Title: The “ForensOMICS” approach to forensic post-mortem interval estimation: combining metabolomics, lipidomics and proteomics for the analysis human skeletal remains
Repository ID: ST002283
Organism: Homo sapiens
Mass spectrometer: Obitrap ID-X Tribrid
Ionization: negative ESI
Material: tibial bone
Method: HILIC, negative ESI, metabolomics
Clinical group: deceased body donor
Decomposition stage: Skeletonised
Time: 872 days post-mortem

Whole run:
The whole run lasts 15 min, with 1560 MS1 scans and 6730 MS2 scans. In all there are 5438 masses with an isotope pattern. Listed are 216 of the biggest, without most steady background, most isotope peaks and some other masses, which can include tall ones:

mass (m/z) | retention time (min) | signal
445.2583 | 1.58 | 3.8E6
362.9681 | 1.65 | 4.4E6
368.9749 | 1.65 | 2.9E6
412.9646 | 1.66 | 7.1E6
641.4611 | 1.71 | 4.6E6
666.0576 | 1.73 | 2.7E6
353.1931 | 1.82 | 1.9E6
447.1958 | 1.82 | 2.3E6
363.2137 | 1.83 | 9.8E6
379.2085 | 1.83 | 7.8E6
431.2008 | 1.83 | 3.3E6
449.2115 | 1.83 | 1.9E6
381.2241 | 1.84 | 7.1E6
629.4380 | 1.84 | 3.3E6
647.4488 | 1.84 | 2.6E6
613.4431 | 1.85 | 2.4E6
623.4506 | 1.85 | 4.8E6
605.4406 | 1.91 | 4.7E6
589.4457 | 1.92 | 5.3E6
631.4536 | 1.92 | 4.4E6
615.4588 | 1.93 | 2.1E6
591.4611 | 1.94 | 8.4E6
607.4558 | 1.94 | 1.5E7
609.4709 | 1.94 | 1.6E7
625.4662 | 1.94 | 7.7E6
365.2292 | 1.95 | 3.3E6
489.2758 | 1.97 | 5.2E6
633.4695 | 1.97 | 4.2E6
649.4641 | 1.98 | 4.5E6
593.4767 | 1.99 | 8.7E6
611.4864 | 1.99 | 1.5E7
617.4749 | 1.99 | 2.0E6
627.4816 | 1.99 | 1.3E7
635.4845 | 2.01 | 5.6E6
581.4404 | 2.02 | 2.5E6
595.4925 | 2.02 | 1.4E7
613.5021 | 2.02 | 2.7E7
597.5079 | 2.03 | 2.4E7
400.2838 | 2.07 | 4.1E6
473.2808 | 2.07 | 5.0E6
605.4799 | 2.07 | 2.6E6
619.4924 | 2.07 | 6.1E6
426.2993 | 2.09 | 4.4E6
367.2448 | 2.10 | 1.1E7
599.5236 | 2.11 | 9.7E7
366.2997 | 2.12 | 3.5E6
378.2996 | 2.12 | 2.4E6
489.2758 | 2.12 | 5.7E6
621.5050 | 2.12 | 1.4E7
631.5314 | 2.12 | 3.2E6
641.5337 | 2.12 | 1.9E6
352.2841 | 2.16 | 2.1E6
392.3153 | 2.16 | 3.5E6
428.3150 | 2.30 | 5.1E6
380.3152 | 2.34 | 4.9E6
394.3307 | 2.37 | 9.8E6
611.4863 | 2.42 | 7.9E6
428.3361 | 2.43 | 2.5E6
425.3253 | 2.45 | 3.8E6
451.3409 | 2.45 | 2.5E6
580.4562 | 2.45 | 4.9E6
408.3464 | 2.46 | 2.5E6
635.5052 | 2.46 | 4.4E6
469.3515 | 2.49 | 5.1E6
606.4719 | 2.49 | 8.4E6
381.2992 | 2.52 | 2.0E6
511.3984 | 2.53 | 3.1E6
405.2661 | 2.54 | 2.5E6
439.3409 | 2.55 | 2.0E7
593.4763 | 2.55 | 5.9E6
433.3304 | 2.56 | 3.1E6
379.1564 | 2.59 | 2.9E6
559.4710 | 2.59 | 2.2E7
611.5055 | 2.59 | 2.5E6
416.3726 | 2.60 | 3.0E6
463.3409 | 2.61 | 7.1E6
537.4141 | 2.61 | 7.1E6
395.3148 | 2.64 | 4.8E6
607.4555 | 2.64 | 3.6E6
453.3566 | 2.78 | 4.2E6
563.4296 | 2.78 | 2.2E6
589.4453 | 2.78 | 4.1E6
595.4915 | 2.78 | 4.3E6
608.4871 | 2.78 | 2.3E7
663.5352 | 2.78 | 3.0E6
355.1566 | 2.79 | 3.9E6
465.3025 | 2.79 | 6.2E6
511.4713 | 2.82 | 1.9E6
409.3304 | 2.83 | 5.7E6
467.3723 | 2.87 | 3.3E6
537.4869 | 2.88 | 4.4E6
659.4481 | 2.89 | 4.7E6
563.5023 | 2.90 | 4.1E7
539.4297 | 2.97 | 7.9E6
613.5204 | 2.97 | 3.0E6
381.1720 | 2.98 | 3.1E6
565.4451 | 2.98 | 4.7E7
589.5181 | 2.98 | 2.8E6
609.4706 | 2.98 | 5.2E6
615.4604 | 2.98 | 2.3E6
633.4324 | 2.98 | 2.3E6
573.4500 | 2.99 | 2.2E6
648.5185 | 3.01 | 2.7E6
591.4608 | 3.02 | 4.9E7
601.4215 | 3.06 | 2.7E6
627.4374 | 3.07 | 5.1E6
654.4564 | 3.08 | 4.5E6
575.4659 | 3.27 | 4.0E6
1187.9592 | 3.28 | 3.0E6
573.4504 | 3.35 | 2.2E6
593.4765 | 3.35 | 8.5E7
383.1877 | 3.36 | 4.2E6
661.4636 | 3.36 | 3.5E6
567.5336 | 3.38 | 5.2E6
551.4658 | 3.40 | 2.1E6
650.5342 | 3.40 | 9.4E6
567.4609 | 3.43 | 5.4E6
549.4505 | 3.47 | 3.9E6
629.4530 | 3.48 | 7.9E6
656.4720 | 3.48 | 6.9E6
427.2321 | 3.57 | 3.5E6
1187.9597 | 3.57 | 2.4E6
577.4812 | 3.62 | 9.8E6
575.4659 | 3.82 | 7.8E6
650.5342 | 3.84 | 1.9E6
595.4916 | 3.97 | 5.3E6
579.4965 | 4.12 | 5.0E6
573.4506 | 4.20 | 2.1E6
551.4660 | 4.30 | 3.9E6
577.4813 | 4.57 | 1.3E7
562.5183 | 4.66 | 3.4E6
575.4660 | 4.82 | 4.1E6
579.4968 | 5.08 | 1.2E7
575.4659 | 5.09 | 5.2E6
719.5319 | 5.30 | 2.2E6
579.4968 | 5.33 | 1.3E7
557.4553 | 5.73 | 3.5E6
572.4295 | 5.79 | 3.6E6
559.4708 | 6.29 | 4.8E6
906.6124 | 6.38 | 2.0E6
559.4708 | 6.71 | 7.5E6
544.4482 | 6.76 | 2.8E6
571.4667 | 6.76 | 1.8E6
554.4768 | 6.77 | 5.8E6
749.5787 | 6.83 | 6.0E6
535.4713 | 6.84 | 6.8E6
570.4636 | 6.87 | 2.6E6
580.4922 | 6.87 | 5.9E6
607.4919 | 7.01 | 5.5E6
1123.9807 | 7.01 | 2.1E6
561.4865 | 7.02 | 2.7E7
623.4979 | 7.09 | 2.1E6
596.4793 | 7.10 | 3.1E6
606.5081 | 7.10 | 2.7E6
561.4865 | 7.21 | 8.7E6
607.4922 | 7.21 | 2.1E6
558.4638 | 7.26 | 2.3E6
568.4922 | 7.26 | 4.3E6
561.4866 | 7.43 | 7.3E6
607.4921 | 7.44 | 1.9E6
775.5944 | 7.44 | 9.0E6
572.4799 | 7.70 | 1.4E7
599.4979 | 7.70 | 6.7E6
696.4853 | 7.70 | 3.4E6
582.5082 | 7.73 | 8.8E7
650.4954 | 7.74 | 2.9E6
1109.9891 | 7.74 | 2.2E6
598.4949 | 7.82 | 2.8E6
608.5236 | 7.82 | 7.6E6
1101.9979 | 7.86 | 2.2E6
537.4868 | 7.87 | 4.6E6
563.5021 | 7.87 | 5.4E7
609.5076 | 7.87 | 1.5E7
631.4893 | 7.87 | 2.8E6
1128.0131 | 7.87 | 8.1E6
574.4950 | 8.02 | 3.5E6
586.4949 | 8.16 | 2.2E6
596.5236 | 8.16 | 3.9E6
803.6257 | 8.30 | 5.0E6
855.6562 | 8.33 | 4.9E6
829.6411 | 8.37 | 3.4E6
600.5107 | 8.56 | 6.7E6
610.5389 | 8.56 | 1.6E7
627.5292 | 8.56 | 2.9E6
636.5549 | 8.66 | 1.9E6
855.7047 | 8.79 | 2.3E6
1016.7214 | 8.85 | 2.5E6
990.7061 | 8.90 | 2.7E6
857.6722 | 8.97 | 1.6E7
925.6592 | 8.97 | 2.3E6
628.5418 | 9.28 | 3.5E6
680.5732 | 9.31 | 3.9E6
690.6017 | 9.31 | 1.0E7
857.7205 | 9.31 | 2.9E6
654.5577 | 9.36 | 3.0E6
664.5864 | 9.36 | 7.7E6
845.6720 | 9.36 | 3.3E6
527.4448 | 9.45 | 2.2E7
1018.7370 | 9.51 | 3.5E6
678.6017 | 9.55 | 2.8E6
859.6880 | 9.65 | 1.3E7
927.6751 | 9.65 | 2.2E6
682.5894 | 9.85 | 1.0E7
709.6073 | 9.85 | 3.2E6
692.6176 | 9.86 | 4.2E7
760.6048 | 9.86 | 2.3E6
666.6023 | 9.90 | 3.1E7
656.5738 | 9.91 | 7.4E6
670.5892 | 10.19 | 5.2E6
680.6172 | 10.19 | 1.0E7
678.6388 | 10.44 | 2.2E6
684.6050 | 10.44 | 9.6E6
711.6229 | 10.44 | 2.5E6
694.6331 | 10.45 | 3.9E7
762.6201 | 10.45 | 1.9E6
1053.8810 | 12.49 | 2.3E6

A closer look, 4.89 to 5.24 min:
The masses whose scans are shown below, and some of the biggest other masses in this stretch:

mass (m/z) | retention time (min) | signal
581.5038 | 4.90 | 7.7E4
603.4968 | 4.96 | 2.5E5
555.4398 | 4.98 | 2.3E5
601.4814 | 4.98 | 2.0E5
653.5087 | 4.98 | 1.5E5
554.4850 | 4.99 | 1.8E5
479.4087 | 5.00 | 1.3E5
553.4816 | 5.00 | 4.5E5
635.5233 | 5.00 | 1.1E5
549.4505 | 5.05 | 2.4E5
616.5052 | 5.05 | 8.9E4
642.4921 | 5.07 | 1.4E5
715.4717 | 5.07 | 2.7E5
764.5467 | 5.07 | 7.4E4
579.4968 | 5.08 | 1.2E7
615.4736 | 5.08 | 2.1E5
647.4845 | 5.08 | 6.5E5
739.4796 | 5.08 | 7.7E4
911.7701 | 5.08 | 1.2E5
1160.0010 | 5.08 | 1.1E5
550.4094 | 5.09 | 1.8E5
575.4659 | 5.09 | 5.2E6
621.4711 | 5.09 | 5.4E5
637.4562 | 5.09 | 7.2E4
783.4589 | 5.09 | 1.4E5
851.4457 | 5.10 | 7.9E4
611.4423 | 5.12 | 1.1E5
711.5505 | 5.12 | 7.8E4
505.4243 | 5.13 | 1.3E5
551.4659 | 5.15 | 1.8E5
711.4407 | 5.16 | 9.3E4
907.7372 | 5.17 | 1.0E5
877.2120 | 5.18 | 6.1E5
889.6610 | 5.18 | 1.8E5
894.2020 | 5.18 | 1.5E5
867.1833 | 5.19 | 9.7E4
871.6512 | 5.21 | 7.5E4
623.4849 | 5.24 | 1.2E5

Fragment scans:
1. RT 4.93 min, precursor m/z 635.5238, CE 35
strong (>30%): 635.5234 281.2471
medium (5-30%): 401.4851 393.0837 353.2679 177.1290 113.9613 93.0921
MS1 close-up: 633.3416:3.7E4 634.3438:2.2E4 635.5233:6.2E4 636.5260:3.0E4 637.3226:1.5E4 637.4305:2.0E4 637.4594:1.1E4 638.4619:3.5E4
Composition C39H71O6-; not identified further.
Peak assignments:
  m/z 635.5234 precursor
  m/z 353.2679 C21H37O4-
  m/z 281.2471 C18H33O2-
  m/z 177.1290 C12H17O-

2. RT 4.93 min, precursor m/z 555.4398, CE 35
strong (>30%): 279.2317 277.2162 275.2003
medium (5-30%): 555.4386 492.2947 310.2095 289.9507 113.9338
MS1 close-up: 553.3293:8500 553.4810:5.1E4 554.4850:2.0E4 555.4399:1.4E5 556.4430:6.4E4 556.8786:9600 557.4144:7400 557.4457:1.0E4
Composition C36H59O4-; not identified further.
Peak assignments:
  m/z 555.4386 precursor
  m/z 279.2317 C18H31O2-
  m/z 277.2162 C18H29O2-
  m/z 275.2003 C18H27O2-

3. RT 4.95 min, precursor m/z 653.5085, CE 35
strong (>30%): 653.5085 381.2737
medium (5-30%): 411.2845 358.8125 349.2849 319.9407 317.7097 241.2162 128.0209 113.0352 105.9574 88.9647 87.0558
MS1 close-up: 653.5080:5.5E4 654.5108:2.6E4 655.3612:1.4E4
C37H69N2O7-; most likely C37H70N2O7 as [M-H]-. No structure assigned. A better scan would help confirm this.
Possible structures for C37H70N2O7 [M-H]- (probability):
  CC(C)CCCCCCCCCCCC(=O)OC(CCCCCCCCCCCC(C)C)CC(=O)NCC(=O)NC(CO)C(=O)O, p=24%
  NAGlySer 15:0/17:0, CCCCCCCCCCCCCCC(=O)OC(CCCCCCCC)CCCCCCCC(=O)NCC(=O)NC(CO)C(=O)O, p=10%
  something else, p=66%
Peak assignments:
  m/z 653.5085 precursor
  m/z 411.2845 C22H39N2O5-
  m/z 381.2737 C21H37N2O4-
  m/z 349.2849 C21H37N2O2-
  m/z 241.2162 C15H29O2-
  m/z 128.0209 CH6NO6-
  m/z 113.0352 C4H5N2O2-
  m/z 87.0558 C3H7N2O-

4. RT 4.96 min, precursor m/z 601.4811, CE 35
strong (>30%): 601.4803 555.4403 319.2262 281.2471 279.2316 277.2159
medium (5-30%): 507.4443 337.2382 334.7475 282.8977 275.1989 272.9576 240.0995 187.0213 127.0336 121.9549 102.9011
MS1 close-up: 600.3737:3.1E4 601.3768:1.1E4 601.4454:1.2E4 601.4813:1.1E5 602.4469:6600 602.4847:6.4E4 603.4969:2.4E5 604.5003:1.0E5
Composition C38H65O5-; not identified further. A better scan would help confirm this.
Peak assignments:
  m/z 601.4803 precursor
  m/z 555.4403 C36H59O4- (loss of C2H6O)
  m/z 507.4443 C32H59O4- (loss of C6H6O)
  m/z 337.2382 C20H33O4-
  m/z 319.2262 C20H31O3-
  m/z 281.2471 C18H33O2-
  m/z 279.2316 C18H31O2-
  m/z 277.2159 C18H29O2-
  m/z 275.1989 C18H27O2-

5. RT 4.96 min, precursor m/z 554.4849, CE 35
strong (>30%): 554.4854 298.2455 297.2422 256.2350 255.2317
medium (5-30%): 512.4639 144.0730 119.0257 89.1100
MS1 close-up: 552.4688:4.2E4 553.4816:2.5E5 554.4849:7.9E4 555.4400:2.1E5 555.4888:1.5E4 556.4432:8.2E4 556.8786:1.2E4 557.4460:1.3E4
Composition C34H65O5-; not identified further. What was isolated is the M+1 isotope of that ion.

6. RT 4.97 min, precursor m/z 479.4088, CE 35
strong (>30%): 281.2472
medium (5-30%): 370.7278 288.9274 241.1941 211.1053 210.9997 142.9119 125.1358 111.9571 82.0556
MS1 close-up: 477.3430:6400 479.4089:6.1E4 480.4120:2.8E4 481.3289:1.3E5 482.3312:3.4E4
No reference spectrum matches. Candidate ion formulas, none certain: C30H55O4- 0.30.

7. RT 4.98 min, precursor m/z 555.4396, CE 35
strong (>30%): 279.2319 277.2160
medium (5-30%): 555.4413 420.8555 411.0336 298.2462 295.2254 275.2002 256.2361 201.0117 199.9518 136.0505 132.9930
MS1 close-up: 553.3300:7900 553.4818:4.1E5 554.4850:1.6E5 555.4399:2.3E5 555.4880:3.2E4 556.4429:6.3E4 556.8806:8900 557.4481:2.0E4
Comes out with scan 4, which has this ion among its fragments, so it may be a piece broken off in the ion source. Without that clue: Composition C36H59O4-; not identified further.
Peak assignments:
  m/z 555.4413 precursor
  m/z 295.2254 C18H31O3-
  m/z 279.2319 C18H31O2-
  m/z 277.2160 C18H29O2-
  m/z 275.2002 C18H27O2-

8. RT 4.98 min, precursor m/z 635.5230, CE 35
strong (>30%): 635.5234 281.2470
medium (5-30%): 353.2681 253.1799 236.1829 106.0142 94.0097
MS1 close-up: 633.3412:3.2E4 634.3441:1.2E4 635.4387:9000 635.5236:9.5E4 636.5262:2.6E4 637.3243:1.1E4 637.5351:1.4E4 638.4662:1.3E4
Ion formula probably C39H71O6-.
Peak assignments:
  m/z 635.5234 precursor
  m/z 353.2681 C21H37O4-
  m/z 281.2470 C18H33O2-
  m/z 253.1799 C15H25O3-

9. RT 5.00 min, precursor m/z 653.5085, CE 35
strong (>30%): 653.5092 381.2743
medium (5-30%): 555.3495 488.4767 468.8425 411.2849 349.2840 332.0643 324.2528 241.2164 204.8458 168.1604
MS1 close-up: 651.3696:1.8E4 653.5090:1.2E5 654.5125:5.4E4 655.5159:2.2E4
C37H69N2O7-; most likely C37H70N2O7 as [M-H]-. No structure assigned. Likely class: Carboxylic acids and derivatives.
Possible structures for C37H70N2O7 [M-H]- (probability):
  CC(C)CCCCCCCCCCCC(=O)OC(CCCCCCCCCCCC(C)C)CC(=O)NCC(=O)NC(CO)C(=O)O, p=26%
  NAGlySer 15:0/17:0, CCCCCCCCCCCCCCC(=O)OC(CCCCCCCC)CCCCCCCC(=O)NCC(=O)NC(CO)C(=O)O, p=12%
  something else, p=62%
Peak assignments:
  m/z 653.5092 precursor
  m/z 411.2849 C22H39N2O5-
  m/z 381.2743 C21H37N2O4-
  m/z 349.2840 C21H37N2O2-
  m/z 324.2528 C19H34NO3-
  m/z 241.2164 C15H29O2-

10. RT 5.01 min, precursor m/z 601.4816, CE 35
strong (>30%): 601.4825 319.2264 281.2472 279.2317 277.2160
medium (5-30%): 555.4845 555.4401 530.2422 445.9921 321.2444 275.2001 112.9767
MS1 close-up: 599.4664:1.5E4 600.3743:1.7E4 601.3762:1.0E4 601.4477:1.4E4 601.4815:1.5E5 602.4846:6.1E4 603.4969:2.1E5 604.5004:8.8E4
Composition C38H65O5-; not identified further. A better scan would help confirm this.
Peak assignments:
  m/z 601.4825 precursor
  m/z 555.4401 C36H59O4- (loss of C2H6O)
  m/z 321.2444 C20H33O3-
  m/z 319.2264 C20H31O3-
  m/z 281.2472 C18H33O2-
  m/z 279.2317 C18H31O2-
  m/z 277.2160 C18H29O2-
  m/z 275.2001 C18H27O2-

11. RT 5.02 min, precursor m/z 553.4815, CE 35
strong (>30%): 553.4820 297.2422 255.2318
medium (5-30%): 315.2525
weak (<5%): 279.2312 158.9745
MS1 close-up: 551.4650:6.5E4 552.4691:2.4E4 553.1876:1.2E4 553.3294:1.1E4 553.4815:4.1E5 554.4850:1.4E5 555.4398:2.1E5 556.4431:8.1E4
Composition C34H65O5-; not identified further.
Peak assignments:
  m/z 553.4820 precursor
  m/z 315.2525 C18H35O4-
  m/z 297.2422 C18H33O3-
  m/z 255.2318 C16H31O2-

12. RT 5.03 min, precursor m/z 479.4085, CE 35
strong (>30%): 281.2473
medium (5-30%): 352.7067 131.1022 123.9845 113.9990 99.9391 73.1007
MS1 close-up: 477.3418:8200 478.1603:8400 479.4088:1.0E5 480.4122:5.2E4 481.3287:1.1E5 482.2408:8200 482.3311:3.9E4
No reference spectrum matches. Candidate ion formulas, none certain: C30H55O4- 0.75. Top candidate: [M-H]- of C30H56O4. Under C30H55O4-: assigned ions: 281.2473 C18H33O2-, 73.1007 C5H13-.

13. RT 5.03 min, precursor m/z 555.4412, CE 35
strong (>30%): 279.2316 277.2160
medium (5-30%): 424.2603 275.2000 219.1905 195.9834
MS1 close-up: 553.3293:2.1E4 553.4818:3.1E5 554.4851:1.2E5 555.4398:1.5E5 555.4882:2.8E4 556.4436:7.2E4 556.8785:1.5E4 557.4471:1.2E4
Appears at about the same time as scan 4, whose fragments include this mass, so it may be a piece broken off in the ion source. Going by this scan only: Composition C36H59O4-; not identified further.
Peak assignments:
  m/z 279.2316 C18H31O2-
  m/z 277.2160 C18H29O2-
  m/z 275.2000 C18H27O2-

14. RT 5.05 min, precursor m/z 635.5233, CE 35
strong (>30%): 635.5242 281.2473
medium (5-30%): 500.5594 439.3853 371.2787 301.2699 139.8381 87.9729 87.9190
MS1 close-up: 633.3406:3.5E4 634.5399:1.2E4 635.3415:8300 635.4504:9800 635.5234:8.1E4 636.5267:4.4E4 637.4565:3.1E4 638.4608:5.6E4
Ion formula probably C39H71O6-.
Peak assignments:
  m/z 635.5242 precursor
  m/z 371.2787 C21H39O5-
  m/z 281.2473 C18H33O2-

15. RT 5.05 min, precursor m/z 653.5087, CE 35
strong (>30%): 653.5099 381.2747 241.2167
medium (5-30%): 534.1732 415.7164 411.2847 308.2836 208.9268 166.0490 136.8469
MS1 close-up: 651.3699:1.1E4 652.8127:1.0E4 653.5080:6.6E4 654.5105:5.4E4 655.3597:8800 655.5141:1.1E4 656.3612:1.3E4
Ion formula probably C37H69N2O7-.
Peak assignments:
  m/z 653.5099 precursor
  m/z 411.2847 C22H39N2O5-
  m/z 381.2747 C21H37N2O4-
  m/z 241.2167 C15H29O2-
  m/z 166.0490 C8H8NO3-

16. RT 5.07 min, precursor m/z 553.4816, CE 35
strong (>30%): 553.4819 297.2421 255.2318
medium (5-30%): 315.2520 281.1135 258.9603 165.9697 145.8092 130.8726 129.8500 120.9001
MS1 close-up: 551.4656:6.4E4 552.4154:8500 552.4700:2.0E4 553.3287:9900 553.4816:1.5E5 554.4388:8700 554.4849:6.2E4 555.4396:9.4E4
Composition C34H65O5-; not identified further.
Peak assignments:
  m/z 553.4819 precursor
  m/z 315.2520 C18H35O4-
  m/z 297.2421 C18H33O3-
  m/z 255.2318 C16H31O2-

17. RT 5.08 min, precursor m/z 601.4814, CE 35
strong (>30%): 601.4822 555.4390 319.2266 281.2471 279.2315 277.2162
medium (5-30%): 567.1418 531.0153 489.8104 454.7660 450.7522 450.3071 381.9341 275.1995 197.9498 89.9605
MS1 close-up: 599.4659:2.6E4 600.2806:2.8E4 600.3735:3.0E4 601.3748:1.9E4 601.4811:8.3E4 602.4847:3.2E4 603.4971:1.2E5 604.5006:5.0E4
C38H65O5-; most likely C38H66O5 as [M-H]-. No structure assigned. A better scan would help confirm this.
Peak assignments:
  m/z 601.4822 precursor
  m/z 555.4390 C36H59O4- (loss of C2H6O)
  m/z 319.2266 C20H31O3-
  m/z 281.2471 C18H33O2-
  m/z 279.2315 C18H31O2-
  m/z 277.2162 C18H29O2-
  m/z 275.1995 C18H27O2-

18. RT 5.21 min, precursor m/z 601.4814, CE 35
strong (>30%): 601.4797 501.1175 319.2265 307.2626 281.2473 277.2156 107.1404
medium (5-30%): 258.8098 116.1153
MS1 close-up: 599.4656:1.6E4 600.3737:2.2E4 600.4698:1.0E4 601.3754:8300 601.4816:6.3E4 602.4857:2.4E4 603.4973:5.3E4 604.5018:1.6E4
Composition C38H65O5-; not identified further.
Peak assignments:
  m/z 601.4797 precursor
  m/z 319.2265 C20H31O3-
  m/z 307.2626 C20H35O2-
  m/z 281.2473 C18H33O2-
  m/z 277.2156 C18H29O2-

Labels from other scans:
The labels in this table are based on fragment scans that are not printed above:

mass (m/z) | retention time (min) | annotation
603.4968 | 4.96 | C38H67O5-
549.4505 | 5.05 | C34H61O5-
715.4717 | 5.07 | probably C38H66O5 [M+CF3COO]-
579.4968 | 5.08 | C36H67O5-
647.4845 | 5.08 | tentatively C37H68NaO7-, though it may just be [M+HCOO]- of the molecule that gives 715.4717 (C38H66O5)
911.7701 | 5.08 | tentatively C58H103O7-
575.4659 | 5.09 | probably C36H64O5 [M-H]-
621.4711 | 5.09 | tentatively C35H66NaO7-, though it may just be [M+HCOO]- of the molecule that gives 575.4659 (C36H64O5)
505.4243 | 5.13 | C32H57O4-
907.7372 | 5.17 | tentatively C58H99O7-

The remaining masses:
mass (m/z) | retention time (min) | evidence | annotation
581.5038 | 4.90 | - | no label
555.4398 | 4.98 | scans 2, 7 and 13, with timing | C36H59O4-, probably an in-source fragment of the molecule that gives 601.4814 (C38H66O5)
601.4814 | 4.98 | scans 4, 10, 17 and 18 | probably C38H66O5 [M-H]-
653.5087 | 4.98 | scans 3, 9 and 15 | probably C37H70N2O7 [M-H]-
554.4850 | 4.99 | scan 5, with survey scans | probably an isotope peak of 553.4816
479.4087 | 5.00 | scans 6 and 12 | no label
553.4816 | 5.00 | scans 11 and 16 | C34H65O5-
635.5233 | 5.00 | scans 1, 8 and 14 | C39H71O6-
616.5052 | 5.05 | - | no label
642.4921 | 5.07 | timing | probably [M+NO3]- of the molecule that gives 579.4968 (C36H68O5)
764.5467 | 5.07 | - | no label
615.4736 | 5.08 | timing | probably [M+Cl]- of the molecule that gives 579.4968 (C36H68O5)
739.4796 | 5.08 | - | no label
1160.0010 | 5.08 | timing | probably [2M-H]- of the molecule that gives 579.4968 (C36H68O5)
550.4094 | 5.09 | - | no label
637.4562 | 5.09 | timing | probably [M+Cl]- of the molecule that gives 715.4717 (C38H66O5)
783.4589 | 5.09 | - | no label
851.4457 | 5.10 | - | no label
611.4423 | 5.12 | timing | probably [M+Cl]- of the molecule that gives 575.4659 (C36H64O5)
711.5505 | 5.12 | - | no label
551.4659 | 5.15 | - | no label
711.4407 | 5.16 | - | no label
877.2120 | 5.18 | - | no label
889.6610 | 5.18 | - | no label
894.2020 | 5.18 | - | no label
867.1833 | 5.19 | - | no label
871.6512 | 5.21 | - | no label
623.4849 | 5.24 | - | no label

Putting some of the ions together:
- At 4.98 min, 2 masses probably come from one molecule, C38H66O5: 601.4814 [M-H]- and 555.4398 fragment.
- At 5.07 min, 2 masses probably come from one molecule, C38H66O5: 715.4717 [M+CF3COO]- and 637.4562 [M+Cl]-.
- At 5.08 min, 4 masses probably come from one molecule, C36H68O5: 579.4968 [M-H]-, 615.4736 [M+Cl]-, 642.4921 [M+NO3]- and 1160.0010 [2M-H]-.
- At 5.09 min, 2 masses probably come from one molecule, C36H64O5: 575.4659 [M-H]- and 611.4423 [M+Cl]-.